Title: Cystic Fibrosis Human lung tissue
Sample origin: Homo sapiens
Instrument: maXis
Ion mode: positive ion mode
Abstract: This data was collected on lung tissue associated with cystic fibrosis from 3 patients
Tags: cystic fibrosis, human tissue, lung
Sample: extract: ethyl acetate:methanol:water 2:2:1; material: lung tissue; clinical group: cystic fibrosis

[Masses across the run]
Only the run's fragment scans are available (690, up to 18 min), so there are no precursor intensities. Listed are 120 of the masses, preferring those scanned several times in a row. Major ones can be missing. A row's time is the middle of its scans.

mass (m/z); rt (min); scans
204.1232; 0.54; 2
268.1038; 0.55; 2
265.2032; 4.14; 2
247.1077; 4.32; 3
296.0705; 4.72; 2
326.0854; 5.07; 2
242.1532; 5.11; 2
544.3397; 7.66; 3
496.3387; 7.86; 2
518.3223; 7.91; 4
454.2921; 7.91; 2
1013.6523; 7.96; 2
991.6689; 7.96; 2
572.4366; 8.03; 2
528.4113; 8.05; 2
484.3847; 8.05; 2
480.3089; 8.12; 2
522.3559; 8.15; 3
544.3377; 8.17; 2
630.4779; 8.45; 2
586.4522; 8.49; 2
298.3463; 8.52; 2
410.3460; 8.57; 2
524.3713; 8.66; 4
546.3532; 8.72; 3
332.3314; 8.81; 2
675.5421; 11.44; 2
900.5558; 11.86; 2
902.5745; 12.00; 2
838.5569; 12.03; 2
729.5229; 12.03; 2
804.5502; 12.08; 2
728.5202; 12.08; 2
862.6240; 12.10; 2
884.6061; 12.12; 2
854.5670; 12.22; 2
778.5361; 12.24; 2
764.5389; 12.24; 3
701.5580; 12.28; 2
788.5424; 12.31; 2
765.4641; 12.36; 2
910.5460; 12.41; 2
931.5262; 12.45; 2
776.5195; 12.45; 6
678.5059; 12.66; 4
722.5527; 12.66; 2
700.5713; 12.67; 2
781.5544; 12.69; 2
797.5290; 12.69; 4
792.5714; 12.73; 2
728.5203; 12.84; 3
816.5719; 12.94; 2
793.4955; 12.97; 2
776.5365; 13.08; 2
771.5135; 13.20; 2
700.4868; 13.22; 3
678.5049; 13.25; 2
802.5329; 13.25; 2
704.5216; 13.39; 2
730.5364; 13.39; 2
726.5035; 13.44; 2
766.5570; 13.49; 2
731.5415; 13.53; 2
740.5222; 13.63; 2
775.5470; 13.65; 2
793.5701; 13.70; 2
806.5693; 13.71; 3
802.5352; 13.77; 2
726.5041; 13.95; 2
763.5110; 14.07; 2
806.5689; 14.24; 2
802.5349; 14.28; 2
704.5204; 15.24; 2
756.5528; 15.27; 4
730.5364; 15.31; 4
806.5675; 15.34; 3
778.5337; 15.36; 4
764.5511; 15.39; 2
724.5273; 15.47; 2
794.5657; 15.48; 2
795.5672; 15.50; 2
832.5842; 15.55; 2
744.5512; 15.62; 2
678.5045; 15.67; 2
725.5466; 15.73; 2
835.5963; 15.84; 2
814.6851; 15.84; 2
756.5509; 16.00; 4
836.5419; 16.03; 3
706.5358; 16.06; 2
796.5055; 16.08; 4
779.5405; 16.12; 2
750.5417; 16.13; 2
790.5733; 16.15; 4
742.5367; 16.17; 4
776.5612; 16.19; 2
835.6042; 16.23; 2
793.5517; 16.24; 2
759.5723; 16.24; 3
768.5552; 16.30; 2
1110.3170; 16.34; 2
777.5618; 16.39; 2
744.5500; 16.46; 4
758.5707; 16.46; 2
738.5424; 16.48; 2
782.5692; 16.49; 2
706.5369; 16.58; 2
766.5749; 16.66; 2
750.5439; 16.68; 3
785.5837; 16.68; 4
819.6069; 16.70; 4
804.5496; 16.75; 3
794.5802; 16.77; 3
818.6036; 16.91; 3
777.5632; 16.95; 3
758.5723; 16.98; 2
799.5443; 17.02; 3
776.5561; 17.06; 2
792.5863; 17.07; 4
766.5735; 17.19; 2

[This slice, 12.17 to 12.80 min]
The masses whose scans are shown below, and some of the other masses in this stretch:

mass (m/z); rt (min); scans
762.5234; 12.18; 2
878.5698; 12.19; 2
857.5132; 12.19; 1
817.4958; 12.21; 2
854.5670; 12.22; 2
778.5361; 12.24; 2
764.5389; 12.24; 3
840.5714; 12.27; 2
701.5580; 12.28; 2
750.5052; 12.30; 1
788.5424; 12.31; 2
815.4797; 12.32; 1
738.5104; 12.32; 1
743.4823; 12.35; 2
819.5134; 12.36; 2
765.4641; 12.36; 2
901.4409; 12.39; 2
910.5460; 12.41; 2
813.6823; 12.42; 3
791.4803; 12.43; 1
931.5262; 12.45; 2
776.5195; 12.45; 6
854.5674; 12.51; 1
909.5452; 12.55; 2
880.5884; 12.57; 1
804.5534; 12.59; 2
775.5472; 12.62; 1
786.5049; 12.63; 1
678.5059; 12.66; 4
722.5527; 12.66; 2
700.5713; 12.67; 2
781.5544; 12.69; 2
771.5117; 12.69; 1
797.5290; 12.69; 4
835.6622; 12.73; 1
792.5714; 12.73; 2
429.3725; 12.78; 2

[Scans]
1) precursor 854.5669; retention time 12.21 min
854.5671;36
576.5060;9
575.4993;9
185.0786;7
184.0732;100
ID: phosphatidylcholine; PC 42:10; C50H80NO8P; [M+H]+.

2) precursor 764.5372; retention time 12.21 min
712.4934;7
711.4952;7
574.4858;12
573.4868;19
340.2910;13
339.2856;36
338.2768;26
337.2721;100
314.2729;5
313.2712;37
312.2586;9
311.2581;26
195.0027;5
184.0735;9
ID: Tentative composition C40H79NO10P+.
Annotated peaks: 311.2581: C19H35O3+ | 313.2712: C19H37O3+ | 337.2721: C21H37O3+ | 573.4868: C37H65O4+ | 711.4952: C40H72O8P+ (2 H2O + NH3 lost) | 712.4934: C39H71NO8P+

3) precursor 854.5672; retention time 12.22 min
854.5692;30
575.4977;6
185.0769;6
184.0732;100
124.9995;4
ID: Fragments are those of a phosphatidylcholine. Mass fits PC 42:10, C50H80NO8P, as [M+H]+. Only the total of carbons and double bonds is known.
Annotated peaks: 124.9995: C2H6O4P+ | 854.5692: C50H81NO8P+ (precursor)

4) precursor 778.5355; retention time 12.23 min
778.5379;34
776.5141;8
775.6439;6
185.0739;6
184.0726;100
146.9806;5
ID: Likely formula C44H76NO8P ([M+H]+, ion C44H77NO8P+). (p = 0.94)

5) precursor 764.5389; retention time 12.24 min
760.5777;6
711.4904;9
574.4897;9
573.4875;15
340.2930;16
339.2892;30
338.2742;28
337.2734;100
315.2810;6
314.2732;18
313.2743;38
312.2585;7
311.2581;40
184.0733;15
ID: Tentative composition C40H79NO10P+.
Annotated peaks: 311.2581: C19H35O3+ | 313.2743: C19H37O3+ | 337.2734: C21H37O3+ | 339.2892: C21H39O3+ | 573.4875: C37H65O4+ | 711.4904: C40H72O8P+ (2 H2O + NH3 lost)

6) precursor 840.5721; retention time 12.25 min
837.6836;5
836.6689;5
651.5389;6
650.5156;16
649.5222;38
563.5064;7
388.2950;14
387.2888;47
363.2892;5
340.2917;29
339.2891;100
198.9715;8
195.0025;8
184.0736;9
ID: Likely formula C46H79O10P ([M+NH4]+, ion C46H83NO10P+). (p = 0.83). Class: Glycerophospholipids.
Annotated peaks: 339.2891: C21H39O3+ | 363.2892: C23H39O3+ | 387.2888: C25H39O3+

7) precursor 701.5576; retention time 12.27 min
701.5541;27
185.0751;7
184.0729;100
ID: Level 3: SM 34:2;O2 | C39H77N2O6P | [M+H]+.

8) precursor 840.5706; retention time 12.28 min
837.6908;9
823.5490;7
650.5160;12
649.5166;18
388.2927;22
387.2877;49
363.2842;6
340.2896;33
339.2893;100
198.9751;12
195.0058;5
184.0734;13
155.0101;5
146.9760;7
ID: Tentative composition C46H83NO10P+.
Annotated peaks: 155.0101: C3H8O5P+ | 195.0058: C5H8O6P+ | 339.2893: C21H39O3+ | 387.2877: C25H39O3+ | 823.5490: C46H80O10P+ (NH3 lost)

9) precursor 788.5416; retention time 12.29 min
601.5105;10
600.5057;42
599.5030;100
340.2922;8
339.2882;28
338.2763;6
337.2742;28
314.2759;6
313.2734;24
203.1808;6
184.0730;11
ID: [M+NH4]+ of PG 36:4, C42H75O10P (rule-based lipid annotation). Only the total of carbons and double bonds is known.
Annotated peaks: 203.1808: C15H23+ | 313.2734: C19H37O3+ | 337.2742: C21H37O3+ | 339.2882: C21H39O3+ | 599.5030: C39H67O4+

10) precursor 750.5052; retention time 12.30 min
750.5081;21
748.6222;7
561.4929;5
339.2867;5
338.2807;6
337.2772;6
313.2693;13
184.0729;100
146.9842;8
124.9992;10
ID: Likely formula C42H72NO8P ([M+H]+, ion C42H73NO8P+). (p = 0.84).
Candidates for C42H72NO8P [M+H]+, with the chance of each: CCC=CCC=CCC=CCC=CCCCCC(=O)OCC(COP(=O)(O)OCCNC)OC(=O)CCCCCCCC=CCC=CCCCCC (11%) | none of these (89%)
Annotated peaks: 124.9992: C2H6O4P+ | 338.2807: C17H41NO3P+ | 339.2867: C21H39O3+ | 750.5081: C42H73NO8P+ (precursor)

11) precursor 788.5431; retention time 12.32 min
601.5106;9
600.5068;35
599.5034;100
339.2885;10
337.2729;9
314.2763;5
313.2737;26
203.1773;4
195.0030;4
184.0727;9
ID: The ion is C42H79NO10P+. (p = 0.95).
Annotated peaks: 313.2737: C19H37O3+ | 337.2729: C21H37O3+ | 339.2885: C21H39O3+ | 599.5034: C39H67O4+

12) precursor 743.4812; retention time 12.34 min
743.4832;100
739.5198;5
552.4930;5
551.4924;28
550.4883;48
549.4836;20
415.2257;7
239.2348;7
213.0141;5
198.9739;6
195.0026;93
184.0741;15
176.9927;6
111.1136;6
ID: Likely formula C38H73O10P ([M+Na]+, ion C38H73NaO10P+). (p = 0.90).
Annotated peaks: 176.9927: C3H7NaO5P+ | 195.0026: C3H9NaO6P+ | 415.2257: C21H36O6P+ | 743.4832: C38H73NaO10P+ (precursor)

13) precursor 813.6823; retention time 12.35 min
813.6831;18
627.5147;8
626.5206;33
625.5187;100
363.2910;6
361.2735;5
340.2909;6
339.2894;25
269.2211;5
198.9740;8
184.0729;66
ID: Fragments are those of a sphingomyelin. Mass fits SM 42:2;O2, C47H93N2O6P, as [M+H]+. Only the total of carbons and double bonds is known.
Annotated peaks: 269.2211: C15H29N2O2+ | 339.2894: C21H39O3+ | 361.2735: C23H37O3+ | 627.5147: C37H72O5P+ (C10H22N2O lost) | 813.6831: C47H94N2O6P+ (precursor)

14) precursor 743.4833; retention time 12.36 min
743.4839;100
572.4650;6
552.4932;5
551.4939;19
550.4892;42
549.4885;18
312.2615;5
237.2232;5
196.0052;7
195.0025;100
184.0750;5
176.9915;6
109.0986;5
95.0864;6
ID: Likely formula C38H73O10P ([M+Na]+, ion C38H73NaO10P+). (p = 0.92).
Annotated peaks: 95.0864: C7H11+ | 176.9915: C3H7NaO5P+ | 195.0025: C3H9NaO6P+ | 743.4839: C38H73NaO10P+ (precursor)

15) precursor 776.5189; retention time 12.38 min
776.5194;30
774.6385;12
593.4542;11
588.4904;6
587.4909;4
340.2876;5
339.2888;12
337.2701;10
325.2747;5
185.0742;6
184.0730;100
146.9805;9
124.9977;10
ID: Likely formula C44H74NO8P ([M+H]+, ion C44H75NO8P+). (p = 0.94).
Annotated peaks: 325.2747: C20H37O3+ | 339.2888: C21H39O3+ | 776.5194: C44H75NO8P+ (precursor)

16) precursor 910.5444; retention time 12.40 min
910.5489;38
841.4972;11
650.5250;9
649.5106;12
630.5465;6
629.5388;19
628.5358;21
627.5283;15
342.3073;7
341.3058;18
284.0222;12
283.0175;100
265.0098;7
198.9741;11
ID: Tentatively the lipid PI 38:4 (C47H83O13P, [M+Na]+). What was isolated is the M+1 isotope of that ion. (p = 0.52)

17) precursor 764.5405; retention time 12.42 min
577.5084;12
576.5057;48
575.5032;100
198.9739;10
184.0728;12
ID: PG 34:2, C40H75O10P, [M+NH4]+; phosphatidylglycerol (or its isomer BMP) by its class-specific fragments.
Annotated peaks: 575.5032: C37H67O4+

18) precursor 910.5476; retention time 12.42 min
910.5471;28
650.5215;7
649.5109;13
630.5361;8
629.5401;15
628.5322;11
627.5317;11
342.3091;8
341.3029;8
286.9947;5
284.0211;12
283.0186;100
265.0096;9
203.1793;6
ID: Tentatively the lipid PI 38:4 (C47H83O13P, [M+Na]+). What was isolated is the M+1 isotope of that ion. (p = 0.67)

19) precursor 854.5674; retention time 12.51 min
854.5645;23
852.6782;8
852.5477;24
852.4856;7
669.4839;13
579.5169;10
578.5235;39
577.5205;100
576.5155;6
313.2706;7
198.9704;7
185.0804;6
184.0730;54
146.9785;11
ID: Tentative composition C50H81NO8P+. This scan alone may not settle the call. (p = 0.69).
Annotated peaks: 185.0804: C9H13O4+ | 577.5205: C37H69O4+ | 579.5169: C40H67O2+ | 854.5645: C50H81NO8P+ (precursor)

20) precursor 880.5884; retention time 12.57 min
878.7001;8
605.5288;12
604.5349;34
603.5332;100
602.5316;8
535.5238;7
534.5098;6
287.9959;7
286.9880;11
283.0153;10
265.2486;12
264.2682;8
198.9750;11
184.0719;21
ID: PI 36:2, C45H83O13P, [M+NH4]+; phosphatidylinositol by its class-specific fragments.
Annotated peaks: 264.2682: C18H34N+ | 283.0153: C15H8O4P+ | 603.5332: C39H71O4+

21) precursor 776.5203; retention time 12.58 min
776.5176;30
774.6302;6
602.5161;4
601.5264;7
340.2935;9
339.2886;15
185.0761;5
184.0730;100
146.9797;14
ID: Likely formula C44H74NO8P ([M+H]+, ion C44H75NO8P+). (p = 0.90).
Annotated peaks: 339.2886: C21H39O3+ | 602.5161: C38H68NO4+ (C6H7O4P lost) | 776.5176: C44H75NO8P+ (precursor)

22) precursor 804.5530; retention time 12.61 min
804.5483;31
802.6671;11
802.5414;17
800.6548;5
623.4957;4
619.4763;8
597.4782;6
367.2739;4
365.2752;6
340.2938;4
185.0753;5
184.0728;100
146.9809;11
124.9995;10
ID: Probably PC 38:7, C46H78NO8P, as [M+H]+. This scan alone may not settle the call. (p = 0.87).
Annotated peaks: 124.9995: C2H6O4P+

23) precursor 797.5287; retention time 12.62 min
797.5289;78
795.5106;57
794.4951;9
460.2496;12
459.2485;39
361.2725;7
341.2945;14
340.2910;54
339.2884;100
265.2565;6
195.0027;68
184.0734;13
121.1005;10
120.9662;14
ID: Tentative composition C42H79NaO10P+. (p = 0.55).
Annotated peaks: 121.1005: C9H13+ | 195.0027: C3H9NaO6P+ | 797.5289: C42H79NaO10P+ (precursor)

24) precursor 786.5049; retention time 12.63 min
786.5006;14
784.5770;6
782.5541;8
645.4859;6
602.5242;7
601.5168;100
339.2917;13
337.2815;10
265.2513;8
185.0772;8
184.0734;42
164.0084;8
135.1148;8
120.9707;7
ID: Tentative composition C43H74NNaO8P+. (p = 0.82). Class: Glycerophospholipids. Another ion of the same compound would help confirm this.
Annotated peaks: 164.0084: C2H8NNaO4P+ | 786.5006: C43H74NNaO8P+ (precursor)

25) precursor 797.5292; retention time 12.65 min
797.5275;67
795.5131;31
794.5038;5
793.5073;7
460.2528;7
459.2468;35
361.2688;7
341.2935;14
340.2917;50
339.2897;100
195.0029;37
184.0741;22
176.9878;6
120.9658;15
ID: Tentative composition C42H79NaO10P+. (p = 0.55).
Annotated peaks: 195.0029: C3H9NaO6P+ | 339.2897: C21H39O3+ | 361.2688: C21H38NaO3+ | 459.2468: C21H41NaO7P+ | 797.5275: C42H79NaO10P+ (precursor)

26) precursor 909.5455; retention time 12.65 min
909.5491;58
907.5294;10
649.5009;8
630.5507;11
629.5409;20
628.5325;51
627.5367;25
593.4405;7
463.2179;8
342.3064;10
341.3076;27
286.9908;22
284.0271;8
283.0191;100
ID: Tentatively the lipid PI 38:4 (C47H83O13P, [M+Na]+). (p = 0.52).
Annotated peaks: 341.3076: C21H41O3+ | 909.5491: C47H83NaO13P+ (precursor)

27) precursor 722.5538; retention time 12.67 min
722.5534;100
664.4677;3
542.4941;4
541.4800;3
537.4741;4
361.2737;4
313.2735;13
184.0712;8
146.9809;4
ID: Neutral losses: C6H12O6 to 542.4941. Formula candidates: C40H77NNaO8+, score 0.15.

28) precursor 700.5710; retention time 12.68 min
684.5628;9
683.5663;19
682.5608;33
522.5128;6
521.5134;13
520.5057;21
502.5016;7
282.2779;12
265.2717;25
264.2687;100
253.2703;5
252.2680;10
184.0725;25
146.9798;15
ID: Lipid: HexCer 18:1;O2/16:0 (C40H77NO8, [M+H]+).
Annotated peaks: 252.2680: C17H34N+ | 264.2687: C18H34N+ | 282.2779: C18H36NO+ | 502.5016: C34H64NO+ (C6H14O7 lost) | 520.5057: C34H66NO2+ (C6H12O6 lost) | 682.5608: C40H76NO7+ (H2O lost)

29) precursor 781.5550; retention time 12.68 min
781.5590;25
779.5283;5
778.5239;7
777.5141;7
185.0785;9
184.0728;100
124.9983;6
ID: Tentative composition C44H79NO8P+. What was isolated is the M+1 isotope of that ion. (p = 0.57)

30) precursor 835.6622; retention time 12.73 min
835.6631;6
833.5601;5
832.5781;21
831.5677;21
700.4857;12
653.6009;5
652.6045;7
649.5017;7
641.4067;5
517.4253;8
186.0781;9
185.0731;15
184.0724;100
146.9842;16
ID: Tentative composition C47H93N2NaO6P+. (p = 0.88). Class: Sphingolipids. Another ion of the same compound would help confirm this.
Annotated peaks: 649.5017: C36H71N2NaO4P+ (C11H22O2 lost) | 835.6631: C47H93N2NaO6P+ (precursor)

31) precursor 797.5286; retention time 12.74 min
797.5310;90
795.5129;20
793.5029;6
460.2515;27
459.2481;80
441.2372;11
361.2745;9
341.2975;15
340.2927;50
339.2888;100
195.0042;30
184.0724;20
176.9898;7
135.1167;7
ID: Tentative composition C42H79NaO10P+. (p = 0.55).
Annotated peaks: 135.1167: C10H15+ | 361.2745: C23H37O3+ | 797.5310: C42H79NaO10P+ (precursor)

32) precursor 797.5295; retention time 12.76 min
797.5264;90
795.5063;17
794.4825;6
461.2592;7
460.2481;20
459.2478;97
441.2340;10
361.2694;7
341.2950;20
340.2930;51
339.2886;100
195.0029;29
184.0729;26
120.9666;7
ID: Tentative composition C42H79NaO10P+. (p = 0.55).
Annotated peaks: 195.0029: C3H9NaO6P+ | 361.2694: C21H38NaO3+ | 797.5264: C42H79NaO10P+ (precursor)

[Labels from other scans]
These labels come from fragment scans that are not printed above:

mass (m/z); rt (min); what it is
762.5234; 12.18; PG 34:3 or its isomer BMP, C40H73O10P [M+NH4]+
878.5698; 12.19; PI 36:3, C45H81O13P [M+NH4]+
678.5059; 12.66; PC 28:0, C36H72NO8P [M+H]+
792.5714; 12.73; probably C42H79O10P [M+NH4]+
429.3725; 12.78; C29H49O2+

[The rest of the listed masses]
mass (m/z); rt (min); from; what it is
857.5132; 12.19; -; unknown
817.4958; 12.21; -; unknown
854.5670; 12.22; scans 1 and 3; PC 42:10, C50H80NO8P [M+H]+
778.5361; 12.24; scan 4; probably C44H76NO8P [M+H]+
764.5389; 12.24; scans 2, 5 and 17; PG 34:2 or its isomer BMP, C40H75O10P [M+NH4]+
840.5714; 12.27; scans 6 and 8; probably C46H79O10P [M+NH4]+
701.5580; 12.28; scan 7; SM 34:2;O2, C39H77N2O6P [M+H]+
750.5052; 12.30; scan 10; probably C42H72NO8P [M+H]+
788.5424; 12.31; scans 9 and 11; PG 36:4 or its isomer BMP, C42H75O10P [M+NH4]+
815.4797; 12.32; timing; probably [M+2Na-H]+ of the molecule that gives 788.5424 (PG 36:4 or its isomer BMP)
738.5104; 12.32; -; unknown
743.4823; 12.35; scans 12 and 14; probably C38H73O10P [M+Na]+
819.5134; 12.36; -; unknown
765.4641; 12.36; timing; probably [M+2Na-H]+ of the molecule that gives 743.4823 (C38H73O10P)
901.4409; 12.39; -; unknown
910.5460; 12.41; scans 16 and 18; perhaps an isotope peak of C47H83NaO13P+
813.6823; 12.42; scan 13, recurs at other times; SM 42:2;O2, C47H93N2O6P [M+H]+ (perhaps background, or a peak's tail)
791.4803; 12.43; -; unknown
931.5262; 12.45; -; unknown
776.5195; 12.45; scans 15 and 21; probably C44H74NO8P [M+H]+
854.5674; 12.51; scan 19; tentatively C50H81NO8P+
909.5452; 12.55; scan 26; tentatively PI 38:4, C47H83O13P [M+Na]+
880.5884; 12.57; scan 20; PI 36:2, C45H83O13P [M+NH4]+
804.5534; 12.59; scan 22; likely PC 38:7, C46H78NO8P [M+H]+
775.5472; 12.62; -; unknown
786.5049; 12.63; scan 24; tentatively C43H74NNaO8P+
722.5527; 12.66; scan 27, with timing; probably [M+Na]+ of the molecule that gives 700.5713 (HexCer 18:1;O2/16:0)
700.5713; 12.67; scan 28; HexCer 18:1;O2/16:0, C40H77NO8 [M+H]+
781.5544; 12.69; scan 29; perhaps an isotope peak of C44H79NO8P+
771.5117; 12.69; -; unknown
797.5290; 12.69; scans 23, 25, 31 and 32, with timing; probably [M+Na]+ of the molecule that gives 792.5714 (C42H79O10P)
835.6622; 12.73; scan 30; tentatively C47H93N2NaO6P+

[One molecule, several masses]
- At 12.31 min, 2 masses probably come from one molecule, PG 36:4 or its isomer BMP (C42H75O10P): 788.5424 [M+NH4]+ and 815.4797 [M+2Na-H]+.
- At 12.35 min, 2 masses probably come from one molecule, C38H73O10P: 743.4823 [M+Na]+ and 765.4641 [M+2Na-H]+.
- At 12.67 min, 2 masses probably come from one molecule, HexCer 18:1;O2/16:0 (C40H77NO8): 700.5713 [M+H]+ and 722.5527 [M+Na]+.
- At 12.73 min, 2 masses probably come from one molecule, C42H79O10P: 792.5714 [M+NH4]+ and 797.5290 [M+Na]+.